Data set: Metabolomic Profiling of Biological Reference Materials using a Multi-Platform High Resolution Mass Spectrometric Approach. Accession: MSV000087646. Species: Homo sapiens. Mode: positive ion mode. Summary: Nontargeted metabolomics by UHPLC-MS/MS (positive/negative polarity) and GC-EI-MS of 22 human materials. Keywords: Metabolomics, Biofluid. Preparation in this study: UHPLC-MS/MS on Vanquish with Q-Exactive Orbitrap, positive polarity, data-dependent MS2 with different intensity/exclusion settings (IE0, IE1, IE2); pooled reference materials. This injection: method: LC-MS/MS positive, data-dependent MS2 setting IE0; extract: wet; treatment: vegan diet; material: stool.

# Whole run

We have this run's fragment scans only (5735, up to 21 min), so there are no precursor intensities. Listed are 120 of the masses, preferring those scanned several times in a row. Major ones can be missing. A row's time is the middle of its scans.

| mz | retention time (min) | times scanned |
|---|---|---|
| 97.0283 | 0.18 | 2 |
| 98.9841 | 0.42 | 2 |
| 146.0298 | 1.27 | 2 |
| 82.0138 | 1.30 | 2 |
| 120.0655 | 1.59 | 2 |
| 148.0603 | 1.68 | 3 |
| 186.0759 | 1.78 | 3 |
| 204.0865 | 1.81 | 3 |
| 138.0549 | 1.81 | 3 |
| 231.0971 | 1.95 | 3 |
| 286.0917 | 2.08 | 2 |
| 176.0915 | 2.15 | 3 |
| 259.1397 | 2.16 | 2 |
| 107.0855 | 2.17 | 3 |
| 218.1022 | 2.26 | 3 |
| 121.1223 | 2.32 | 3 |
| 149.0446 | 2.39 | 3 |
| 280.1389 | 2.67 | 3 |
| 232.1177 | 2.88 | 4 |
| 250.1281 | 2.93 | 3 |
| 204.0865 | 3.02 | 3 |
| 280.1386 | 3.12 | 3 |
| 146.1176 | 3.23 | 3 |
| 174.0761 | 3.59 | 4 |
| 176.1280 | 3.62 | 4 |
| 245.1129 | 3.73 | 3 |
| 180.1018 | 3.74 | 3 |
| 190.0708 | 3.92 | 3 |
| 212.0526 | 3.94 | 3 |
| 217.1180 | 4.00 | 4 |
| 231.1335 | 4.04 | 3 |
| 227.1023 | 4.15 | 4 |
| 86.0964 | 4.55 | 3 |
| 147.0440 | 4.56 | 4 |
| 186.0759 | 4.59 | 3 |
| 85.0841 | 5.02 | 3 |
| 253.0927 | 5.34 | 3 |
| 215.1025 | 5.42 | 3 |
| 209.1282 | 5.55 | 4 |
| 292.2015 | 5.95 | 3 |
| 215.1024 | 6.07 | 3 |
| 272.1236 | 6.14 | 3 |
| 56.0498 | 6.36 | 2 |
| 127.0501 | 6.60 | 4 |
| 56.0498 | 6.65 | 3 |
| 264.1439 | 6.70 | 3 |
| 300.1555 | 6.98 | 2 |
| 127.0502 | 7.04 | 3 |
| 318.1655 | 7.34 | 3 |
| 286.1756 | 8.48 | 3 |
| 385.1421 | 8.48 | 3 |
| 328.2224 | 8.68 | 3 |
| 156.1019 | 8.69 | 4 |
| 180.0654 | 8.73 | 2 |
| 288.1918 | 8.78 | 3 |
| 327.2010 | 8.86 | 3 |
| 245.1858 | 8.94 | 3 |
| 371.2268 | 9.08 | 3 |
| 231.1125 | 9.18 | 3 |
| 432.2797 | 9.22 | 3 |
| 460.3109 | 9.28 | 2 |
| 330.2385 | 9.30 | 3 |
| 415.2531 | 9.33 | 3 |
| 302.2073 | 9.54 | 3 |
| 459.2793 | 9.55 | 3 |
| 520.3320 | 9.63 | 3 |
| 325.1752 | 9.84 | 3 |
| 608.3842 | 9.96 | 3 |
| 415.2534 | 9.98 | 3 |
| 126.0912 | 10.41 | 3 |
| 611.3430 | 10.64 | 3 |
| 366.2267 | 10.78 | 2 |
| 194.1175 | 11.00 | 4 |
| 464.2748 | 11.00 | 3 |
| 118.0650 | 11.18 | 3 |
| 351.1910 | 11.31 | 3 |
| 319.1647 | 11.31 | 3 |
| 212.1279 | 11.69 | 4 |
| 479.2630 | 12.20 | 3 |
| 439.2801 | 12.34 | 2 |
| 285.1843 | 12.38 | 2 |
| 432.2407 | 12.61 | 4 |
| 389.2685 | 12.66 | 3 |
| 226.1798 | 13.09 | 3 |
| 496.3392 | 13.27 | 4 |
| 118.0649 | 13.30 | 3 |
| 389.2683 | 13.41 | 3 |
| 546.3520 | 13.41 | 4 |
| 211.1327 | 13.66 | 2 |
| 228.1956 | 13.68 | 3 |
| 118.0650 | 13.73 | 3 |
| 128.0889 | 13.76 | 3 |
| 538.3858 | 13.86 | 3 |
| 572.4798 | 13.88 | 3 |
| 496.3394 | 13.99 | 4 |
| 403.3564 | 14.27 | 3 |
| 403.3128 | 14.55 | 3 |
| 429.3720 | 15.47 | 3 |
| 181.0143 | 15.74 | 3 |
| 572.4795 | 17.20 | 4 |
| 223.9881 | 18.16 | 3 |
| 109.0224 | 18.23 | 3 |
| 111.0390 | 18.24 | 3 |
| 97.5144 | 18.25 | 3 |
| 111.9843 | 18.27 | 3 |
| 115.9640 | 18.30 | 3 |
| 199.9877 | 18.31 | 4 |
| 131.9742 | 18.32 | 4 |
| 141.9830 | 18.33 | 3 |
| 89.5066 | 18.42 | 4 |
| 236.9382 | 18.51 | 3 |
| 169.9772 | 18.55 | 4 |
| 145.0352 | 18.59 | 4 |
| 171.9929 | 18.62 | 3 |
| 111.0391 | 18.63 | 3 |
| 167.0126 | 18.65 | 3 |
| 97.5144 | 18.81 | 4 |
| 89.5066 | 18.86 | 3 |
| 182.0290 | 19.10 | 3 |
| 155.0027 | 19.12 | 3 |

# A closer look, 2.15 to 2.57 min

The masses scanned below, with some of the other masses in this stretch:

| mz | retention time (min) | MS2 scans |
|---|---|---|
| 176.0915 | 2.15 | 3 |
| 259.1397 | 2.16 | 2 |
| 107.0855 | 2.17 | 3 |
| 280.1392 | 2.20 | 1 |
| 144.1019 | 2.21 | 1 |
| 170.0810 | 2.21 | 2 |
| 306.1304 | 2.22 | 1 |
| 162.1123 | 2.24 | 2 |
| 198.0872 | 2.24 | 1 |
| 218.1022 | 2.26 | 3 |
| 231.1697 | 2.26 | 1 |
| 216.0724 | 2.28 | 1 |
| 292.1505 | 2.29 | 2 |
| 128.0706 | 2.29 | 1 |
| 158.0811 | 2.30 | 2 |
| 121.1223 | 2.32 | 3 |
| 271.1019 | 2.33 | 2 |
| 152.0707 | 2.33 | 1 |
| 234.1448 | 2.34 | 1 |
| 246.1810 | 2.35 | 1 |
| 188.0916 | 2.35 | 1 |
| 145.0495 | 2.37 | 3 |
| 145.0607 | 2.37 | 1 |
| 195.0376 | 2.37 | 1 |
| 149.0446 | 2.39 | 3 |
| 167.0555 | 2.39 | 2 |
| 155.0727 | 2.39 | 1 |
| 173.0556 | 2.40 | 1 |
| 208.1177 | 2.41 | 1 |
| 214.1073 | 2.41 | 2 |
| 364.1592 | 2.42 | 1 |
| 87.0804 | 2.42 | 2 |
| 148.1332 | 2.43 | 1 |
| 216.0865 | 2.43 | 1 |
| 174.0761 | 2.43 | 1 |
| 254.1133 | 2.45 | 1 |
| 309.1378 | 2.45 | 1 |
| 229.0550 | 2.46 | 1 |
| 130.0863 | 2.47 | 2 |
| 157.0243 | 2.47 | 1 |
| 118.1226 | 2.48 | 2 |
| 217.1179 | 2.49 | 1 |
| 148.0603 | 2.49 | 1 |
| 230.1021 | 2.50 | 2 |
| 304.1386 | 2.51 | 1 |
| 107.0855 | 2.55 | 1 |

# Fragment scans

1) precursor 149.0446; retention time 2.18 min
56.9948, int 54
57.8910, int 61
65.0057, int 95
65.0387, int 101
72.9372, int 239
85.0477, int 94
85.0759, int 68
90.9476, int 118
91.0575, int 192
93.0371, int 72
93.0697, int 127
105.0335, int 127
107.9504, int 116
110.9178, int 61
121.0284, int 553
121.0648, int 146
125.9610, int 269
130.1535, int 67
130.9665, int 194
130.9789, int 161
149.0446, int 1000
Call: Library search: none. No confident formula.

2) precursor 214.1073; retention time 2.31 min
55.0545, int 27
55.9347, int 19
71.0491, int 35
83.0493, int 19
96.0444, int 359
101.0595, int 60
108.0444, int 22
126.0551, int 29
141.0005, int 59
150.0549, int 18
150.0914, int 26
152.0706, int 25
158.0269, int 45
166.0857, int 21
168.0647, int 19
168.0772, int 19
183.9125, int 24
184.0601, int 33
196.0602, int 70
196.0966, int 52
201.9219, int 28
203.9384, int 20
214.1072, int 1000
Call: C10H16NO4+; most likely C10H15NO4 as [M+H]+. No structure assigned.
Assigned peaks:
  55.0545 C4H7+ (C6H9NO4 lost)
  71.0491 C4H7O+ (C6H9NO3 lost)
  83.0493 C5H7O+ (C5H9NO3 lost)
  96.0444 C5H6NO+ (C5H10O3 lost)
  101.0595 C5H9O2+ (C5H7NO2 lost)
  108.0444 C6H6NO+ (C4H10O3 lost)
  126.0551 C6H8NO2+ (C4H8O2 lost)
  150.0549 C8H8NO2+
  150.0914 C9H12NO+ (CH2O2 + H2O lost)
  152.0706 C8H10NO2+ (C2H6O2 lost)
  166.0857 C9H12NO2+ (CH4O2 lost)
  168.0647 C8H10NO3+ (C2H6O lost)
  184.0601 C8H10NO4+ (C2H6 lost)
  196.0966 C10H14NO3+ (H2O lost)
  214.1072 C10H16NO4+ precursor

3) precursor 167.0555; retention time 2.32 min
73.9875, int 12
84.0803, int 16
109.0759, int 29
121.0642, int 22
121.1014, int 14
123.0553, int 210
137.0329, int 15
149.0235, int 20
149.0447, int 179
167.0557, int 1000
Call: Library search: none. No confident formula. Mass differences fit H2O to 149.0447. Low-mass fragments fit 149.0447 C5H9O5+, 123.0553 C6H7N2O+.

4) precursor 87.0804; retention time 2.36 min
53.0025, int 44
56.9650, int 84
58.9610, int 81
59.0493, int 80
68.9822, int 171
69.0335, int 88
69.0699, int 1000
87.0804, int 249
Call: C5H11O+; most likely C5H10O as [M+H]+. No structure assigned. A better scan would help confirm this.
Assigned peaks:
  59.0493 C3H7O+ (C2H4 lost)
  69.0699 C5H9+ (H2O lost)
  87.0804 C5H11O+ precursor
Ranked candidates for C5H10O [M+H]+:
  Cyclopentanol, OC1CCCC1 (0.31)
  2-methyl-3-buten-2-ol, C=CC(C)(C)O (0.05)
  none of these (0.64)

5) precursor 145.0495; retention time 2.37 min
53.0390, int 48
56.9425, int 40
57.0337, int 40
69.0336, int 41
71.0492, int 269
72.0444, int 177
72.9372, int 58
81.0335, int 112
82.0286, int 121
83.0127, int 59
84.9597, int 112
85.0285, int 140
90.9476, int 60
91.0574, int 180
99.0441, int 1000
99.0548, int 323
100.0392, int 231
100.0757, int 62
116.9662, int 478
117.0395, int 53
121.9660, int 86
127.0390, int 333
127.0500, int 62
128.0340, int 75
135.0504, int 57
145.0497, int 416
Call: Composition C6H9O4+; not identified further. A better scan would help confirm this.
Assigned peaks:
  53.0390 C4H5+ (C2H4O4 lost)
  57.0337 C3H5O+ (C3H4O3 lost)
  69.0336 C4H5O+ (C2H4O3 lost)
  71.0492 C4H7O+ (C2H2O3 lost)
  81.0335 C5H5O+ (CH2O2 + H2O lost)
  83.0127 C4H3O2+ (C2H6O2 lost)
  85.0285 C4H5O2+ (C2H4O2 lost)
  99.0441 C5H7O2+ (CH2O2 lost)
  127.0390 C6H7O3+ (H2O lost)
  145.0497 C6H9O4+ precursor

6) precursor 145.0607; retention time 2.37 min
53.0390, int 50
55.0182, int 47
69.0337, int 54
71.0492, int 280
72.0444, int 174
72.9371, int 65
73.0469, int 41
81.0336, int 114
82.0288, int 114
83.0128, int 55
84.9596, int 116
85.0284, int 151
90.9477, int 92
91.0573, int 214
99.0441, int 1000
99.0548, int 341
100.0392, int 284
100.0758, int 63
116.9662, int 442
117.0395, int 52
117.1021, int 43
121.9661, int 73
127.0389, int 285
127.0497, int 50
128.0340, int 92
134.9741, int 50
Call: C5H9N2O3+; most likely C5H8N2O3 as [M+H]+. No structure assigned.

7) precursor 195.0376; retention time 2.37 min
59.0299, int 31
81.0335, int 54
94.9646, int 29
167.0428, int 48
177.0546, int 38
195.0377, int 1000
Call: Tentative composition C6H8N2NaO4+. Another ion of the same compound would help confirm this.
Assigned peaks:
  81.0335 C5H5O+ (CH3N2NaO3 lost)
  167.0428 C5H8N2NaO3+ (CO lost)
  195.0377 C6H8N2NaO4+ precursor

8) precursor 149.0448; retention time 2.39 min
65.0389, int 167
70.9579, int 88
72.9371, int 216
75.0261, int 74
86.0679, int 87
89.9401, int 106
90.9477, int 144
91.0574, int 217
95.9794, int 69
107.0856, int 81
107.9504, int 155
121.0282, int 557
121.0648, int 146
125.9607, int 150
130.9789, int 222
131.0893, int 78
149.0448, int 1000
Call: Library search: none. No confident formula.

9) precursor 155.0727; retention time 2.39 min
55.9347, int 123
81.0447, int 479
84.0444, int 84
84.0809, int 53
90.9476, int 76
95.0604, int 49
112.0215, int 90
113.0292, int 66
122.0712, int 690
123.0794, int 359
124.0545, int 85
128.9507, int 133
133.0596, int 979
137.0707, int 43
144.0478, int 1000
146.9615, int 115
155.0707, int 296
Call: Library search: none. No confident formula.

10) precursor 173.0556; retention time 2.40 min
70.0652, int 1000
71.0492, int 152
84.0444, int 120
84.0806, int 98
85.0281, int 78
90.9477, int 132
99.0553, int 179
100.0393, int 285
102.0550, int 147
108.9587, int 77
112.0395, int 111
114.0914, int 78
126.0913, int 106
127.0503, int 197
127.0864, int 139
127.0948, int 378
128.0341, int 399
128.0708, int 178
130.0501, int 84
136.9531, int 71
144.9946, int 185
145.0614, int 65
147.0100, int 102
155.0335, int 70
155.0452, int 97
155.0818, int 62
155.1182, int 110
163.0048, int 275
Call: Tentative composition C6H9N2O4+.
Assigned peaks:
  70.0652 C4H8N+ (C2HNO4 lost)
  71.0492 C4H7O+ (C2H2N2O3 lost)
  84.0444 C4H6NO+ (C2H3NO3 lost)
  85.0281 C4H5O2+ (C2H4N2O2 lost)
  99.0553 C4H7N2O+ (C2H2O3 lost)
  100.0393 C4H6NO2+ (C2H3NO2 lost)
  102.0550 C4H8NO2+ (C2HNO2 lost)
  112.0395 C5H6NO2+ (CH3NO2 lost)
  127.0503 C5H7N2O2+ (CH2O2 lost)
  128.0341 C5H6NO3+ (CH3NO lost)
  130.0501 C5H8NO3+ (HNCO lost)
  145.0614 C5H9N2O3+ (CO lost)
  155.0452 C6H7N2O3+ (H2O lost)

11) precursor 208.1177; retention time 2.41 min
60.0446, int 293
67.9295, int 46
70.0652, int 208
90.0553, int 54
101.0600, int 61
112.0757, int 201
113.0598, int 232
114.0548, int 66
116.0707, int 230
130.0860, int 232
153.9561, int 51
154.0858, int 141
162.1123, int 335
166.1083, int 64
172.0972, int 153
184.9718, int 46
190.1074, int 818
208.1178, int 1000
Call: C8H18NO5+; most likely C8H17NO5 as [M+H]+. No structure assigned.
Assigned peaks:
  60.0446 C2H6NO+ (C6H12O4 lost)
  70.0652 C4H8N+ (C4H10O5 lost)
  90.0553 C3H8NO2+ (C5H10O3 lost)
  101.0600 C5H9O2+ (C3H9NO3 lost)
  112.0757 C6H10NO+
  113.0598 C6H9O2+
  114.0548 C5H8NO2+
  116.0707 C5H10NO2+ (C3H8O3 lost)
  130.0860 C6H12NO2+ (C2H6O3 lost)
  154.0858 C8H12NO2+ (3 H2O lost)
  162.1123 C7H16NO3+ (CH2O2 lost)
  166.1083 C6H16NO4+ (C2H2O lost)
  172.0972 C8H14NO3+ (2 H2O lost)
  190.1074 C8H16NO4+ (H2O lost)
  208.1178 C8H18NO5+ precursor

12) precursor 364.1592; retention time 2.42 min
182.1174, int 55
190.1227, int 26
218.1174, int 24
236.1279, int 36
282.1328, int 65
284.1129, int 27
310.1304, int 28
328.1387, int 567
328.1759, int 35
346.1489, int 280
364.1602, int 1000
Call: Tentative composition C15H26NO9+.
Assigned peaks:
  182.1174 C10H16NO2+ (C5H10O7 lost)
  190.1227 C12H16NO+
  218.1174 C13H16NO2+
  236.1279 C13H18NO3+
  282.1328 C14H20NO5+
  284.1129 C13H18NO6+
  328.1387 C15H22NO7+ (2 H2O lost)
  346.1489 C15H24NO8+ (H2O lost)
  364.1602 C15H26NO9+ precursor
Ranked candidates for C15H25NO9 [M+H]+:
  C=CCCCC(=O)NC1C(O)CC(O)(C(=O)O)OC1C(O)C(O)CO (0.10)
  CC(C)C1(C(=O)O)CC(O)C(NC(=O)CC=O)C(C(O)C(O)CO)O1 (0.05)
  CC(=O)NC1C(O)CC(O)(C(C(C)=O)C(C)=O)OC1C(O)C(O)CO (0.04)
  none of these (0.81)

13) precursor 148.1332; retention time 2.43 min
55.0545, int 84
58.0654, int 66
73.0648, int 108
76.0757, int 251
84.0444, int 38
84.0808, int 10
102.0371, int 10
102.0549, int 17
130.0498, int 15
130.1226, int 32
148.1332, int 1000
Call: C7H18NO2+; most likely C7H17NO2 as [M+H]+. No structure assigned.
Assigned peaks:
  55.0545 C4H7+
  58.0654 C3H8N+ (C4H10O2 lost)
  73.0648 C4H9O+ (C3H9NO lost)
  76.0757 C3H10NO+ (C4H8O lost)
  84.0808 C5H10N+
  130.1226 C7H16NO+ (H2O lost)
  148.1332 C7H18NO2+ precursor
Ranked candidates for C7H17NO2 [M+H]+:
  4-(3-hydroxypropylamino)butan-1-ol, OCCCCNCCCO (0.32)
  3-(3-hydroxypropylamino)butan-1-ol, CC(CCO)NCCCO (0.03)
  none of these (0.65)

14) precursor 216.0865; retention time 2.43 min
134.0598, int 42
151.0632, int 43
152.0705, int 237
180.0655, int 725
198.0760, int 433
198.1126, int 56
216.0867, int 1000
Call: C9H14NO5+; most likely C9H13NO5 as [M+H]+. No structure assigned.
Assigned peaks:
  134.0598 C8H8NO+
  152.0705 C8H10NO2+ (CH2O2 + H2O lost)
  180.0655 C9H10NO3+ (2 H2O lost)
  198.0760 C9H12NO4+ (H2O lost)
  216.0867 C9H14NO5+ precursor
Ranked candidates for C9H13NO5 [M+H]+:
  2,4,5,6-tetrakis(hydroxymethyl)pyridin-3-ol, OCc1nc(CO)c(CO)c(CO)c1O (0.13)
  OCc1cnc(CO)c(O)c1C(O)CO (in silico) (0.09)
  Cc1ncc(CO)c(C(O)C(O)O)c1O (in silico) (0.05)
  none of these (0.73)

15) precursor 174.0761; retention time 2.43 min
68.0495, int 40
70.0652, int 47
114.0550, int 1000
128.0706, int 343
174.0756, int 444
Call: C7H12NO4+; most likely C7H11NO4 as [M+H]+. No structure assigned.
Assigned peaks:
  68.0495 C4H6N+ (C3H6O4 lost)
  70.0652 C4H8N+ (C3H4O4 lost)
  114.0550 C5H8NO2+ (C2H4O2 lost)
  128.0706 C6H10NO2+ (CH2O2 lost)
  174.0756 C7H12NO4+ precursor

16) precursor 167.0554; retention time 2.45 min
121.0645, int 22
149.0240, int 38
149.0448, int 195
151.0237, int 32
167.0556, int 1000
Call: Tentative composition C5H11O6+.
Assigned peaks:
  149.0448 C5H9O5+ (H2O lost)
  151.0237 C4H7O6+ (CH4 lost)
  167.0556 C5H11O6+ precursor
Ranked candidates for C5H10O6 [M+H]+:
  Xylonic acid, O=C(O)C(O)C(O)C(O)CO (0.26)
  none of these (0.74)

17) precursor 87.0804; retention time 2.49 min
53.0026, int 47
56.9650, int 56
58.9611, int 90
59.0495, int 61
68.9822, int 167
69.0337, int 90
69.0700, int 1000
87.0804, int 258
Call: C5H11O+; most likely C5H10O as [M+H]+. No structure assigned. A better scan would help confirm this.
Assigned peaks:
  59.0495 C3H7O+ (C2H4 lost)
  69.0700 C5H9+ (H2O lost)
  87.0804 C5H11O+ precursor
Ranked candidates for C5H10O [M+H]+:
  Cyclopentanol, OC1CCCC1 (0.31)
  2-methyl-3-buten-2-ol, C=CC(C)(C)O (0.05)
  none of these (0.64)

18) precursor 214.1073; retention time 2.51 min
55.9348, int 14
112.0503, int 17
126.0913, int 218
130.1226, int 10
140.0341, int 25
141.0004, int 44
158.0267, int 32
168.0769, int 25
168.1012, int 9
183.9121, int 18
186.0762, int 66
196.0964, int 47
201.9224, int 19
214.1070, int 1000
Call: Tentative composition C10H16NO4+.
Assigned peaks:
  126.0913 C7H12NO+ (C3H4O3 lost)
  130.1226 C7H16NO+ (C3O3 lost)
  140.0341 C6H6NO3+ (C4H10O lost)
  168.1012 C9H14NO2+ (CH2O2 lost)
  186.0762 C8H12NO4+ (C2H4 lost)
  196.0964 C10H14NO3+ (H2O lost)
  214.1070 C10H16NO4+ precursor

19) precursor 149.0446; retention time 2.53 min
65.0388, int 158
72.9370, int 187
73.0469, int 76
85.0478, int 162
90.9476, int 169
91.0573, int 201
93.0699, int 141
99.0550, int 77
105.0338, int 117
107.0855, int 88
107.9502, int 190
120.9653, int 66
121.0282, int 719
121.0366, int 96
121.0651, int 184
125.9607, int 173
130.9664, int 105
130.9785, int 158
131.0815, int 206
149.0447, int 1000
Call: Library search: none. No confident formula.

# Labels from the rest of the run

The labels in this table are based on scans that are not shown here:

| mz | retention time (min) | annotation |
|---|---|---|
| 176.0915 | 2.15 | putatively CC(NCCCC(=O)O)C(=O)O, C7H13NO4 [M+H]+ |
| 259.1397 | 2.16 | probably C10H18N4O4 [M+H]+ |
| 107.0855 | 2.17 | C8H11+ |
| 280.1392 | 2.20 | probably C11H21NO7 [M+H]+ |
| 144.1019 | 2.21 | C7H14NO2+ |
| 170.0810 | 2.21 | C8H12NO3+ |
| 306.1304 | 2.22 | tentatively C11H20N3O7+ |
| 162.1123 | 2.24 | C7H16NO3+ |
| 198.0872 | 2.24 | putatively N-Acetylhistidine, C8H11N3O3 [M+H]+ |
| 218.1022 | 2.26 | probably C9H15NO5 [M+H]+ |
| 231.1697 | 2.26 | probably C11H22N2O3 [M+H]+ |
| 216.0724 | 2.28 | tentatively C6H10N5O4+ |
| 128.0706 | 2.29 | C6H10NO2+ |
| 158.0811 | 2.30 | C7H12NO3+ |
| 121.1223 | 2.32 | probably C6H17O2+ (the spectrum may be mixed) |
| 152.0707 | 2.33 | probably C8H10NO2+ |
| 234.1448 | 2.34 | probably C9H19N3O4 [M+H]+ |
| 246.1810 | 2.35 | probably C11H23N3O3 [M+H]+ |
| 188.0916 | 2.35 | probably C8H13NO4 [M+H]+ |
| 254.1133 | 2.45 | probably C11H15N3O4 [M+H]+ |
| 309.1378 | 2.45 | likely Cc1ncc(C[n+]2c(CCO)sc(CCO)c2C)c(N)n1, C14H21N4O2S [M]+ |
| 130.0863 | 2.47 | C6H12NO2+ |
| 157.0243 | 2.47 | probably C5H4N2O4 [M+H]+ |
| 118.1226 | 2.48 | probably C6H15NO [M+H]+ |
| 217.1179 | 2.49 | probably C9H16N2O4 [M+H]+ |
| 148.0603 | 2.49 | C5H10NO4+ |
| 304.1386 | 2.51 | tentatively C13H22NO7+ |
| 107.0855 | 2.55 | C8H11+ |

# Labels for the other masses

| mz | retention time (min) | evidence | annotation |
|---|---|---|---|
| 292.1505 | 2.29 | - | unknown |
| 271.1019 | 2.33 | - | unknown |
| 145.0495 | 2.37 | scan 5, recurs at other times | probably C6H9O4+ (perhaps background, or a peak's tail) |
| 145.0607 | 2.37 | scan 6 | probably C5H8N2O3 [M+H]+ |
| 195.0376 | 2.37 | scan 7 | tentatively C6H8N2NaO4+ |
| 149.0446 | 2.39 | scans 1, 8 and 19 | unknown |
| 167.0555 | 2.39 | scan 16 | tentatively C5H11O6+ |
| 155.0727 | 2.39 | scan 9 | unknown |
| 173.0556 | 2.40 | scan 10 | tentatively C6H9N2O4+ |
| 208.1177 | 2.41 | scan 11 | probably C8H17NO5 [M+H]+ |
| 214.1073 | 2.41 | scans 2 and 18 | probably C10H15NO4 [M+H]+ |
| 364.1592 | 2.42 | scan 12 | tentatively C15H26NO9+ |
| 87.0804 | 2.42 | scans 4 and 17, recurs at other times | probably C5H10O [M+H]+ (perhaps background, or a peak's tail) |
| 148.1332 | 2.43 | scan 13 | probably C7H17NO2 [M+H]+ |
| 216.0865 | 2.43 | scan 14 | probably C9H13NO5 [M+H]+ |
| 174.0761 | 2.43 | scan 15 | probably C7H11NO4 [M+H]+ |
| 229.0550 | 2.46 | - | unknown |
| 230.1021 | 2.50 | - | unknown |